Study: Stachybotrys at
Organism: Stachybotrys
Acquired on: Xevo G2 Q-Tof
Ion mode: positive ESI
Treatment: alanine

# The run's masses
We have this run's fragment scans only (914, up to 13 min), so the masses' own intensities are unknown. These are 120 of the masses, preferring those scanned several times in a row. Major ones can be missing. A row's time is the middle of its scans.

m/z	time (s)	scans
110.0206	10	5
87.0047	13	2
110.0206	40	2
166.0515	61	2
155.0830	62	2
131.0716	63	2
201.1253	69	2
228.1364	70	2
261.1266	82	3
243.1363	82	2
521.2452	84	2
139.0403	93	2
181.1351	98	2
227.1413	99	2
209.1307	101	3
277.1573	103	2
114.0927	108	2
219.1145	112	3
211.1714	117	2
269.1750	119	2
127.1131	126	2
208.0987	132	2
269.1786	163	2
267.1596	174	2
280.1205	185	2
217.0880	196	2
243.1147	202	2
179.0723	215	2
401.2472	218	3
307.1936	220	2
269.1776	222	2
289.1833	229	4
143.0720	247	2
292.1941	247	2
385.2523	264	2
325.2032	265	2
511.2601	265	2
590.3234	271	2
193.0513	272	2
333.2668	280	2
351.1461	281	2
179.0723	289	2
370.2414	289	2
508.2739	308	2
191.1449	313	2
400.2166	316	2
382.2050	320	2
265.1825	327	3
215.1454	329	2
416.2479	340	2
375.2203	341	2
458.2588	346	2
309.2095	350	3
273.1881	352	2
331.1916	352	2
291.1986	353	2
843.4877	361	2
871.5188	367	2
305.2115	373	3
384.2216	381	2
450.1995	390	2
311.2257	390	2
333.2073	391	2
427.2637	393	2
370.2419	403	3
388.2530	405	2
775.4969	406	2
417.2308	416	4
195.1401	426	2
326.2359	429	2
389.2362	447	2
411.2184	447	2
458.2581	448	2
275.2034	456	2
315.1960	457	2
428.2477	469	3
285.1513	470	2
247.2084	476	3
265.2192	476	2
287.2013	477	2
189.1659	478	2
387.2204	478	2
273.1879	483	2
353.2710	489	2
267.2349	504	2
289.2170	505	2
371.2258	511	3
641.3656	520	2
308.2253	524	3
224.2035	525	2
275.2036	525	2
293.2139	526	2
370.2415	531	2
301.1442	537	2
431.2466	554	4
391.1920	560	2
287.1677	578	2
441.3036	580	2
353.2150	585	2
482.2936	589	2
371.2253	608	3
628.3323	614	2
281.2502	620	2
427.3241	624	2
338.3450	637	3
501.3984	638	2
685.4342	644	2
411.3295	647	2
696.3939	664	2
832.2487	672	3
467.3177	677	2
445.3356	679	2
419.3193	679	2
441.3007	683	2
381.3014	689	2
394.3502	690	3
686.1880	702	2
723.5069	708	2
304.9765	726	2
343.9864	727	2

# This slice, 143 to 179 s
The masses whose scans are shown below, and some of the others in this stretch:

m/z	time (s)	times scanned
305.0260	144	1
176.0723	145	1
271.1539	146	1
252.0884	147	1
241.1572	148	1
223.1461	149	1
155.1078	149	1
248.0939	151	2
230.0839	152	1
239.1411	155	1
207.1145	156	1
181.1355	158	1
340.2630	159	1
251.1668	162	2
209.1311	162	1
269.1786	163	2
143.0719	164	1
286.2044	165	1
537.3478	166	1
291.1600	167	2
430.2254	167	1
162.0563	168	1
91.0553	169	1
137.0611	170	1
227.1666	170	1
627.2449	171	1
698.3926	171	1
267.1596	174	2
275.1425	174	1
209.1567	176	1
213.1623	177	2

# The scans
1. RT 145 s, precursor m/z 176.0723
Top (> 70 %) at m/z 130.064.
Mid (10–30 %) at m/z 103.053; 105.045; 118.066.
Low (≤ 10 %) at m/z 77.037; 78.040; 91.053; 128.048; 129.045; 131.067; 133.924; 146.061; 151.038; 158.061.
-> Ion C10H10NO2+, likely [M+H]+ of C10H9NO2; structure open.
Fragment ions:
m/z 158.061 C10H8NO+ (loss of H2O)
m/z 130.064 C9H8N+ (loss of CH2O2)
m/z 91.053 C7H7+ (loss of C3H3NO2)

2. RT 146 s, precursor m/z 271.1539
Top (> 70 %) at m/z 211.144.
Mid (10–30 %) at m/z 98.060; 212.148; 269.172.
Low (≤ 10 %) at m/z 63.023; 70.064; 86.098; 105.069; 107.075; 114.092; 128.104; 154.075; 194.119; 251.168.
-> Fragments with one fitting formula: 114.092 C6H12NO+, 105.069 C8H9+, 98.060 C5H8NO+, 63.023 C5H3+.

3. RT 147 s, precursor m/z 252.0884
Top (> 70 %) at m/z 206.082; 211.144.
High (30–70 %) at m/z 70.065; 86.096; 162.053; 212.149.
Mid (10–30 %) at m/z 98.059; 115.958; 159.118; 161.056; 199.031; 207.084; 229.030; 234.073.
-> Ion C12H14NO5+, likely [M+H]+ of C12H13NO5; structure open. Much of the strong signal is not assigned to this ion.

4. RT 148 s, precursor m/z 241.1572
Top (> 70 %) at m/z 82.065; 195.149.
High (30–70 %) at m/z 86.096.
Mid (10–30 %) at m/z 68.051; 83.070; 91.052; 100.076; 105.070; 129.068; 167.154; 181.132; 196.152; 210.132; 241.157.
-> Tentative composition C12H21N2O3+. A better scan would help confirm this.
Fragment ions:
m/z 241.157 precursor
m/z 195.149 C11H19N2O+ (loss of CH2O2)
m/z 167.154 C10H19N2+ (loss of C2H2O3)
m/z 105.070 C8H9+ (loss of C4H12N2O3)
m/z 100.076 C5H10NO+ (loss of C7H11NO2)
m/z 86.096 C5H12N+ (loss of C7H9NO3)
m/z 82.065 C5H8N+ (loss of C7H13NO3)

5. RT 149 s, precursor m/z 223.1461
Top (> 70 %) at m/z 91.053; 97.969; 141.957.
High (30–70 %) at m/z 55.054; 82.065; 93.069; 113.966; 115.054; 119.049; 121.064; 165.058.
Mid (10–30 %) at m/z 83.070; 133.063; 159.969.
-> Tentative composition C12H19N2O2+. Much of the strong signal is not assigned to this ion.

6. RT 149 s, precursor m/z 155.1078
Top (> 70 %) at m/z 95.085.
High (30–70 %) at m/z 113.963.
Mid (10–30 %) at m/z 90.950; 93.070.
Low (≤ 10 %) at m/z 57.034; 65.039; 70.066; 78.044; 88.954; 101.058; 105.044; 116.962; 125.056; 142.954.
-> Ion formula C9H15O2+; adduct and structure open.
Fragment ions:
m/z 95.085 C7H11+ (loss of C2H4O2)
m/z 93.070 C7H9+ (loss of C2H6O2)
m/z 65.039 C5H5+ (loss of C4H10O2)
m/z 57.034 C3H5O+ (loss of C6H10O)

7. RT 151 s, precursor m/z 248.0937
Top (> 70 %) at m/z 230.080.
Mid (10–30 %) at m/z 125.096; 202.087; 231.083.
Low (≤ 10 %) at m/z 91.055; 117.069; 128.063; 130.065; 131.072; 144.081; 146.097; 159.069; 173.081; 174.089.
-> Ion C13H14NO4+, likely [M+H]+ of C13H13NO4; structure open.
Fragment ions:
m/z 230.080 C13H12NO3+ (loss of H2O)
m/z 202.087 C12H12NO2+ (loss of CH2O2)
m/z 146.097 C10H12N+ (loss of C3H2O4)
m/z 144.081 C10H10N+ (loss of C3H4O4)
m/z 130.065 C9H8N+ (loss of C4H6O4)
m/z 117.069 C9H9+ (loss of C4H5NO4)
m/z 91.055 C7H7+ (loss of C6H7NO4)

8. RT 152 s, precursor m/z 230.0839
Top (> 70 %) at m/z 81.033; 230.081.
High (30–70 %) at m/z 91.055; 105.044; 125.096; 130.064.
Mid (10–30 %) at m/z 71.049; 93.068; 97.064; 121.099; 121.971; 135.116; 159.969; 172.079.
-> Tentative composition C13H12NO3+. Another ion of the same compound would help confirm this. Much of the strong signal is not assigned to this ion.

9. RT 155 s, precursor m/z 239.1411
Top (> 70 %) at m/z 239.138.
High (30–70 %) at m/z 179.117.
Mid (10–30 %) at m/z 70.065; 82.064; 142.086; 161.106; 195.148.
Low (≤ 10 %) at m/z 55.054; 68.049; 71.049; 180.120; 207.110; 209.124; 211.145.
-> Ion C12H19N2O3+, likely [M+H]+ of C12H18N2O3; structure open.
Fragment ions:
m/z 239.138 precursor
m/z 211.145 C11H19N2O2+ (loss of CO)
m/z 195.148 C11H19N2O+ (loss of CO2)
m/z 179.117 C10H15N2O+ (loss of C2H4O2)
m/z 161.106 C10H13N2+ (loss of C2H6O3)
m/z 142.086 C7H12NO2+ (loss of C5H7NO)
m/z 82.064 C5H8N+ (loss of C7H11NO3)
m/z 71.049 C4H7O+ (loss of C8H12N2O2)
m/z 70.065 C4H8N+ (loss of C8H11NO3)
m/z 68.049 C4H6N+ (loss of C8H13NO3)
m/z 55.054 C4H7+ (loss of C8H12N2O3)
Chance of each structure for C12H18N2O3 [M+H]+:
COC(=O)C1CCCC2N3CCCC3C(=O)N12: 0.13
something else: 0.87

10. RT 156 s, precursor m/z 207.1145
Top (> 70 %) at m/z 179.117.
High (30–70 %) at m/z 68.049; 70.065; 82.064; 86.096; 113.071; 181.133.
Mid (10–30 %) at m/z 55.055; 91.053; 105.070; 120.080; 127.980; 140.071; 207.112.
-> Ion C11H15N2O2+, likely [M+H]+ of C11H14N2O2; structure open.
Fragment ions:
m/z 207.112 precursor
m/z 179.117 C10H15N2O+ (loss of CO)
m/z 140.071 C7H10NO2+ (loss of C4H5N)
m/z 120.080 C8H10N+ (loss of C3H5NO2)
m/z 113.071 C5H9N2O+ (loss of C6H6O)
m/z 105.070 C8H9+ (loss of C3H6N2O2)
m/z 91.053 C7H7+ (loss of C4H8N2O2)
m/z 86.096 C5H12N+ (loss of C6H3NO2)
m/z 82.064 C5H8N+ (loss of C6H7NO2)
m/z 70.065 C4H8N+ (loss of C7H7NO2)
m/z 68.049 C4H6N+ (loss of C7H9NO2)
m/z 55.055 C4H7+ (loss of C7H8N2O2)

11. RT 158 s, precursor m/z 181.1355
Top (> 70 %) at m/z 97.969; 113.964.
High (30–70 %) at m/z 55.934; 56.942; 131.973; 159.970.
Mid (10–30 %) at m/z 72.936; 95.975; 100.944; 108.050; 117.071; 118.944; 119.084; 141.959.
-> Tentative composition C10H17N2O+. Much of the strong signal is not assigned to this ion.

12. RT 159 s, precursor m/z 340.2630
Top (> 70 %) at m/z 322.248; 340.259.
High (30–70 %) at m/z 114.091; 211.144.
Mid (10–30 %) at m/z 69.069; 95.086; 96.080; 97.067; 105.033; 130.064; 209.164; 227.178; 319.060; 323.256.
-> Ion C18H34N3O3+, likely [M+H]+ of C18H33N3O3; structure open.
Fragment ions:
m/z 340.259 precursor
m/z 323.256 C18H33N3O2+•
m/z 322.248 C18H32N3O2+ (loss of H2O)
m/z 227.178 C17H23+
m/z 211.144 C11H19N2O2+ (loss of C7H15NO)
m/z 209.164 C12H21N2O+ (loss of C6H13NO2)
m/z 130.064 C9H8N+
m/z 114.091 C6H12NO+
m/z 105.033 C7H5O+
m/z 96.080 C6H10N+
m/z 95.086 C7H11+
m/z 69.069 C5H9+
Chance of each structure for C18H33N3O3 [M+H]+:
O=C1CCCCCNC(=O)CCCCCNC(=O)CCCCCN1: 0.38
something else: 0.62

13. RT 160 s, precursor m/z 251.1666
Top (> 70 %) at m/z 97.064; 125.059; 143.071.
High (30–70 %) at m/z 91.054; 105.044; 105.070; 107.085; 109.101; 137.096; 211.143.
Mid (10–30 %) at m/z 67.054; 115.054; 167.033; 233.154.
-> Ion formula C15H23O3+; adduct and structure open.
Fragment ions:
m/z 233.154 C15H21O2+ (loss of H2O)
m/z 143.071 C7H11O3+ (loss of C8H12)
m/z 137.096 C9H13O+ (loss of C6H10O2)
m/z 125.059 C7H9O2+ (loss of C8H14O)
m/z 115.054 C9H7+
m/z 109.101 C8H13+ (loss of C7H10O3)
m/z 107.085 C8H11+ (loss of C7H12O3)
m/z 105.070 C8H9+ (loss of C7H14O3)
m/z 97.064 C6H9O+ (loss of C9H14O2)
m/z 91.054 C7H7+ (loss of C8H16O3)
m/z 67.054 C5H7+ (loss of C10H16O3)

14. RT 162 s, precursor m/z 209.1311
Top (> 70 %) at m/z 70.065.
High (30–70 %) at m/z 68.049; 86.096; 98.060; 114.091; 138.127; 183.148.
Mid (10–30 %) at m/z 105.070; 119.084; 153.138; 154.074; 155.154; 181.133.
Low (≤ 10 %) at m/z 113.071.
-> Ion formula C11H17N2O2+; adduct and structure open.
Fragment ions:
m/z 181.133 C10H17N2O+ (loss of CO)
m/z 154.074 C7H10N2O2+•
m/z 153.138 C9H17N2+ (loss of C2O2)
m/z 138.127 C9H16N+ (loss of C2HNO2)
m/z 119.084 C9H11+ (loss of C2H6N2O2)
m/z 114.091 C6H12NO+ (loss of C5H5NO)
m/z 113.071 C5H9N2O+ (loss of C6H8O)
m/z 105.070 C8H9+ (loss of C3H8N2O2)
m/z 98.060 C5H8NO+ (loss of C6H9NO)
m/z 86.096 C5H12N+ (loss of C6H5NO2)
m/z 70.065 C4H8N+ (loss of C7H9NO2)
m/z 68.049 C4H6N+ (loss of C7H11NO2)

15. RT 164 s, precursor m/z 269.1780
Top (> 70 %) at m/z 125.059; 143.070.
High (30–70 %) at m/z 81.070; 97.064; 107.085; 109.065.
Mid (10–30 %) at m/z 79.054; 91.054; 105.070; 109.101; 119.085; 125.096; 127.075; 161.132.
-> Ion formula C15H25O4+; adduct and structure open.
Fragment ions:
m/z 161.132 C12H17+ (loss of C3H8O4)
m/z 143.070 C7H11O3+ (loss of C8H14O)
m/z 127.075 C7H11O2+ (loss of C8H14O2)
m/z 125.096 C8H13O+ (loss of C7H12O3)
m/z 125.059 C7H9O2+ (loss of C8H16O2)
m/z 119.085 C9H11+ (loss of C6H14O4)
m/z 109.101 C8H13+ (loss of C7H12O4)
m/z 109.065 C7H9O+ (loss of C8H16O3)
m/z 107.085 C8H11+ (loss of C7H14O4)
m/z 105.070 C8H9+ (loss of C7H16O4)
m/z 97.064 C6H9O+ (loss of C9H16O3)
m/z 91.054 C7H7+ (loss of C8H18O4)
m/z 81.070 C6H9+ (loss of C9H16O4)
m/z 79.054 C6H7+ (loss of C9H18O4)

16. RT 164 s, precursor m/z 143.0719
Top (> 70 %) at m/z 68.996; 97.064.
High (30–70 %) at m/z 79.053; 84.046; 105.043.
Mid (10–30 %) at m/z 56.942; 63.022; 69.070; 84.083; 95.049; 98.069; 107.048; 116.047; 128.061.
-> Losses from the precursor: 2 H2O to 107.048, CH2O2 to 97.064, CH2O2 + H2O to 79.053, C2H2O3 to 69.070. Fragments with one fitting formula: 69.070 C5H9+.

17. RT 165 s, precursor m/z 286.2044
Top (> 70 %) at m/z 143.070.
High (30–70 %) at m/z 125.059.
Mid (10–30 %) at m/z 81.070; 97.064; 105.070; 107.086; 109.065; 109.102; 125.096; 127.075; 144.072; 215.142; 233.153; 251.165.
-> Ion C15H28NO4+, likely [M+NH4]+ of C15H24O4; structure open.
Fragment ions:
m/z 251.165 C15H23O3+ (loss of H2O + NH3)
m/z 233.153 C15H21O2+ (loss of 2 H2O + NH3)
m/z 215.142 C15H19O+
m/z 143.070 C7H11O3+ (loss of C8H17NO)
m/z 127.075 C7H11O2+ (loss of C8H17NO2)
m/z 125.096 C8H13O+ (loss of C7H15NO3)
m/z 125.059 C7H9O2+ (loss of C8H19NO2)
m/z 109.102 C8H13+ (loss of C7H15NO4)
m/z 109.065 C7H9O+ (loss of C8H19NO3)
m/z 107.086 C8H11+ (loss of C7H17NO4)
m/z 105.070 C8H9+
m/z 97.064 C6H9O+ (loss of C9H19NO3)
m/z 81.070 C6H9+

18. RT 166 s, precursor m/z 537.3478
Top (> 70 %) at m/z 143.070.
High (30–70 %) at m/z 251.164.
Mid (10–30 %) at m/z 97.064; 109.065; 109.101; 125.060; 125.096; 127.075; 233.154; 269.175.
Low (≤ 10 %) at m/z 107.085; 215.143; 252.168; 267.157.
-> Elutes with scan 17, and together they fit one molecule, C15H24O4, as [M+NH4]+ there and [2M+H]+ here. The ion is then C30H49O8+.
Fragment ions:
m/z 269.175 C15H25O4+
m/z 267.157 C15H23O4+
m/z 251.164 C15H23O3+
m/z 233.154 C15H21O2+
m/z 215.143 C15H19O+
m/z 143.070 C7H11O3+
m/z 127.075 C7H11O2+
m/z 125.096 C8H13O+
m/z 125.060 C7H9O2+
m/z 109.101 C8H13+
m/z 109.065 C7H9O+
m/z 107.085 C8H11+
m/z 97.064 C6H9O+

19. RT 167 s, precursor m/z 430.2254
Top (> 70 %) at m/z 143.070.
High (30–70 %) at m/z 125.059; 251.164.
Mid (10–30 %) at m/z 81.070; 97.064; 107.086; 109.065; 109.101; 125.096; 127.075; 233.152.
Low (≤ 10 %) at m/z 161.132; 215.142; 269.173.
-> Fragments with one fitting formula: 161.132 C12H17+, 125.096 C8H13O+, 109.101 C8H13+, 107.086 C8H11+, 81.070 C6H9+. Candidate ion formulas, none certain: C24H32NO6+, score 0.48.

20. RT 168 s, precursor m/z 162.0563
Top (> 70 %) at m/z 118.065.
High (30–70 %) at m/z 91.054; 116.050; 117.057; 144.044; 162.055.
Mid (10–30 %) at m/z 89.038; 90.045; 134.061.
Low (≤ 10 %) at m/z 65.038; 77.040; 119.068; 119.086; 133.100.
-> [M+H]+, C9H7NO2, O=C(O)c1c[nH]c2ccccc12, Indole-3-carboxylic acid [level 2]. Class: Organoheterocyclic compounds / Indoles and derivatives.
Fragment ions:
m/z 162.055 precursor
m/z 144.044 C9H6NO+ (loss of H2O)
m/z 118.065 C8H8N+ (loss of CO2)
m/z 117.057 C8H7N+•
m/z 116.050 C8H6N+ (loss of CH2O2)
m/z 91.054 C7H7+ (loss of C2HNO2)
m/z 89.038 C7H5+ (loss of C2H3NO2)
m/z 65.038 C5H5+ (loss of C4H3NO2)

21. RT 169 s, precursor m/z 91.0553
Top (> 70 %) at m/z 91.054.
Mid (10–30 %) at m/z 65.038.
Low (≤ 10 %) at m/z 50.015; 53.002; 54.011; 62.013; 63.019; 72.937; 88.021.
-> Tentative composition C7H7+.

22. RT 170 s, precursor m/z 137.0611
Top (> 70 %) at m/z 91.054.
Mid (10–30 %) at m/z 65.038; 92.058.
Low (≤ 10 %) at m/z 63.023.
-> Ion C8H9O2+, likely [M+H]+ of C8H8O2; structure open.
Fragment ions:
m/z 91.054 C7H7+ (loss of CH2O2)
m/z 65.038 C5H5+ (loss of C3H4O2)
Chance of each structure for C8H8O2 [M+H]+:
3,4-Dihydroxystyrene, C=Cc1ccc(O)c(O)c1: 0.16
2-hydroxy-3-methylcyclohepta-2,4,6-trien-1-one, Cc1ccccc(=O)c1O: 0.04
2'-Hydroxyacetophenone, CC(=O)c1ccccc1O: 0.03
Phenylacetic acid, O=C(O)Cc1ccccc1: 0.03
something else: 0.74

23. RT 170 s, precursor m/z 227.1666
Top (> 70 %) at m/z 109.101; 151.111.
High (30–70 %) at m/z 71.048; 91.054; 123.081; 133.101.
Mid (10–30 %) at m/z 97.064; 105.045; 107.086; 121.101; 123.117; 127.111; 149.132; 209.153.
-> Ion C13H23O3+, likely [M+H]+ of C13H22O3; structure open.
Fragment ions:
m/z 209.153 C13H21O2+ (loss of H2O)
m/z 151.111 C10H15O+ (loss of C3H8O2)
m/z 149.132 C11H17+ (loss of C2H6O3)
m/z 133.101 C10H13+
m/z 127.111 C8H15O+ (loss of C5H8O2)
m/z 123.117 C9H15+ (loss of C4H8O3)
m/z 123.081 C8H11O+ (loss of C5H12O2)
m/z 121.101 C9H13+ (loss of C4H10O3)
m/z 109.101 C8H13+ (loss of C5H10O3)
m/z 107.086 C8H11+ (loss of C5H12O3)
m/z 97.064 C6H9O+ (loss of C7H14O2)
m/z 91.054 C7H7+
m/z 71.048 C4H7O+ (loss of C9H16O2)
Chance of each structure for C13H22O3 [M+H]+:
6,6-dimethyl-2,5,10-undecanetrione, CC(=O)CCCC(C)(C)C(=O)CCC(C)=O: 0.19
something else: 0.81

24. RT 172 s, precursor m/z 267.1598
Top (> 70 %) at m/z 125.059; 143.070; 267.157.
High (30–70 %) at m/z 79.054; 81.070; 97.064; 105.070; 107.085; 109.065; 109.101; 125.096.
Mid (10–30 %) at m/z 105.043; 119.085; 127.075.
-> Tentative composition C15H23O4+.
Fragment ions:
m/z 267.157 precursor
m/z 143.070 C7H11O3+ (loss of C8H12O)
m/z 127.075 C7H11O2+ (loss of C8H12O2)
m/z 125.096 C8H13O+ (loss of C7H10O3)
m/z 125.059 C7H9O2+ (loss of C8H14O2)
m/z 119.085 C9H11+ (loss of C6H12O4)
m/z 109.101 C8H13+ (loss of C7H10O4)
m/z 109.065 C7H9O+ (loss of C8H14O3)
m/z 107.085 C8H11+ (loss of C7H12O4)
m/z 105.070 C8H9+ (loss of C7H14O4)
m/z 97.064 C6H9O+ (loss of C9H14O3)
m/z 81.070 C6H9+ (loss of C9H14O4)
m/z 79.054 C6H7+ (loss of C9H16O4)

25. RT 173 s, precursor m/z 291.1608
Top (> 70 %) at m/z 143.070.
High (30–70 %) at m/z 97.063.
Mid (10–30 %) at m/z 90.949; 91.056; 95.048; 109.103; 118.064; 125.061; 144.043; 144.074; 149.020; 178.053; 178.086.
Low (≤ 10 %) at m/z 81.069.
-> Comes out with scan 17, and together they fit one molecule, C15H24O4, as [M+NH4]+ there and [M+Na]+ here. Going by this scan only: Fragments with one fitting formula: 118.064 C8H8N+, 81.069 C6H9+.

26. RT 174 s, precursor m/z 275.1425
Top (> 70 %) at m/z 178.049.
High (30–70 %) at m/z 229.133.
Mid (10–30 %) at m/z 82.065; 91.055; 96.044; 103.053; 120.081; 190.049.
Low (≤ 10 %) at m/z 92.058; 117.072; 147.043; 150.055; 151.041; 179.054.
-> Tentative composition C15H19N2O3+.
Fragment ions:
m/z 229.133 C14H17N2O+ (loss of CH2O2)
m/z 190.049 C10H8NO3+ (loss of C5H11N)
m/z 178.049 C9H8NO3+ (loss of C6H11N)
m/z 150.055 C8H8NO2+ (loss of C7H11NO)
m/z 147.043 C9H7O2+ (loss of C6H12N2O)
m/z 120.081 C8H10N+ (loss of C7H9NO3)
m/z 96.044 C5H6NO+ (loss of C10H13NO2)
m/z 91.055 C7H7+ (loss of C8H12N2O3)
m/z 82.065 C5H8N+ (loss of C10H11NO3)

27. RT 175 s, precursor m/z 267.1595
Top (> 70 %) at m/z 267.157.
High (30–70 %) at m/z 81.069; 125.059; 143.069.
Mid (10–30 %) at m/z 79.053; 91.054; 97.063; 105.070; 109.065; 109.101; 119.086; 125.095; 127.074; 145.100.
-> Ion formula C15H23O4+; adduct and structure open.
Fragment ions:
m/z 267.157 precursor
m/z 145.100 C11H13+ (loss of C4H10O4)
m/z 143.069 C7H11O3+ (loss of C8H12O)
m/z 125.095 C8H13O+ (loss of C7H10O3)
m/z 125.059 C7H9O2+ (loss of C8H14O2)
m/z 119.086 C9H11+ (loss of C6H12O4)
m/z 109.101 C8H13+ (loss of C7H10O4)
m/z 109.065 C7H9O+ (loss of C8H14O3)
m/z 105.070 C8H9+ (loss of C7H14O4)
m/z 91.054 C7H7+ (loss of C8H16O4)
m/z 81.069 C6H9+ (loss of C9H14O4)
m/z 79.053 C6H7+ (loss of C9H16O4)

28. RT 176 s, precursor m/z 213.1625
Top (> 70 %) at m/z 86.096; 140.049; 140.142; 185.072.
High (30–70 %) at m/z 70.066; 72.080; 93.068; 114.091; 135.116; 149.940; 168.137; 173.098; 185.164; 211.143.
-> Tentative composition C11H21N2O2+.
Fragment ions:
m/z 185.164 C10H21N2O+ (loss of CO)
m/z 168.137 C10H18NO+ (loss of CH3NO)
m/z 140.142 C9H18N+ (loss of C2H3NO2)
m/z 135.116 C10H15+ (loss of CH6N2O2)
m/z 114.091 C6H12NO+ (loss of C5H9NO)
m/z 86.096 C5H12N+ (loss of C6H9NO2)
m/z 72.080 C4H10N+ (loss of C7H11NO2)
m/z 70.066 C4H8N+ (loss of C7H13NO2)

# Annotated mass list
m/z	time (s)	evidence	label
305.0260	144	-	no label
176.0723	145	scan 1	probably C10H9NO2 [M+H]+
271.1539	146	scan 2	no label
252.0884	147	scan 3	probably C12H13NO5 [M+H]+ (the spectrum may be mixed)
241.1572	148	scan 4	tentatively C12H21N2O3+
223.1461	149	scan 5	tentatively C12H19N2O2+ (the spectrum may be mixed)
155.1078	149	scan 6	C9H15O2+
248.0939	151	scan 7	probably C13H13NO4 [M+H]+
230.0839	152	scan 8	tentatively C13H12NO3+ (the spectrum may be mixed)
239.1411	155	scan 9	probably C12H18N2O3 [M+H]+
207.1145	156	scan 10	probably C11H14N2O2 [M+H]+
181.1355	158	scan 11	tentatively C10H17N2O+ (the spectrum may be mixed)
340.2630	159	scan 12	probably C18H33N3O3 [M+H]+
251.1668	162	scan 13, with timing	probably [M+H-H2O]+ of the molecule that gives 286.2044 (C15H24O4)
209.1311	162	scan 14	C11H17N2O2+
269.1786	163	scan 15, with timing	probably [M+H]+ of the molecule that gives 286.2044 (C15H24O4)
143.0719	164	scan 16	no label
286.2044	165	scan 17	probably C15H24O4 [M+NH4]+
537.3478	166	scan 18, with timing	probably [2M+H]+ of the molecule that gives 286.2044 (C15H24O4)
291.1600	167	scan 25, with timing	probably [M+Na]+ of the molecule that gives 286.2044 (C15H24O4)
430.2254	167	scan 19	no label
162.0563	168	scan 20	putatively Indole-3-carboxylic acid, C9H7NO2 [M+H]+
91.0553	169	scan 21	tentatively C7H7+
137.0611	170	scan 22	probably C8H8O2 [M+H]+
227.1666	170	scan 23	probably C13H22O3 [M+H]+
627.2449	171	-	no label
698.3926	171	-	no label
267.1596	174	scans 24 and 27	tentatively C15H23O4+
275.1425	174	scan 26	tentatively C15H19N2O3+
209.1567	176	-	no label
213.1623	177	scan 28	tentatively C11H21N2O2+

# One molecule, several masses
- At 165 s, 5 masses probably come from one molecule, C15H24O4: 286.2044 [M+NH4]+, 269.1786 [M+H]+, 291.1600 [M+Na]+, 251.1668 [M+H-H2O]+ and 537.3478 [2M+H]+.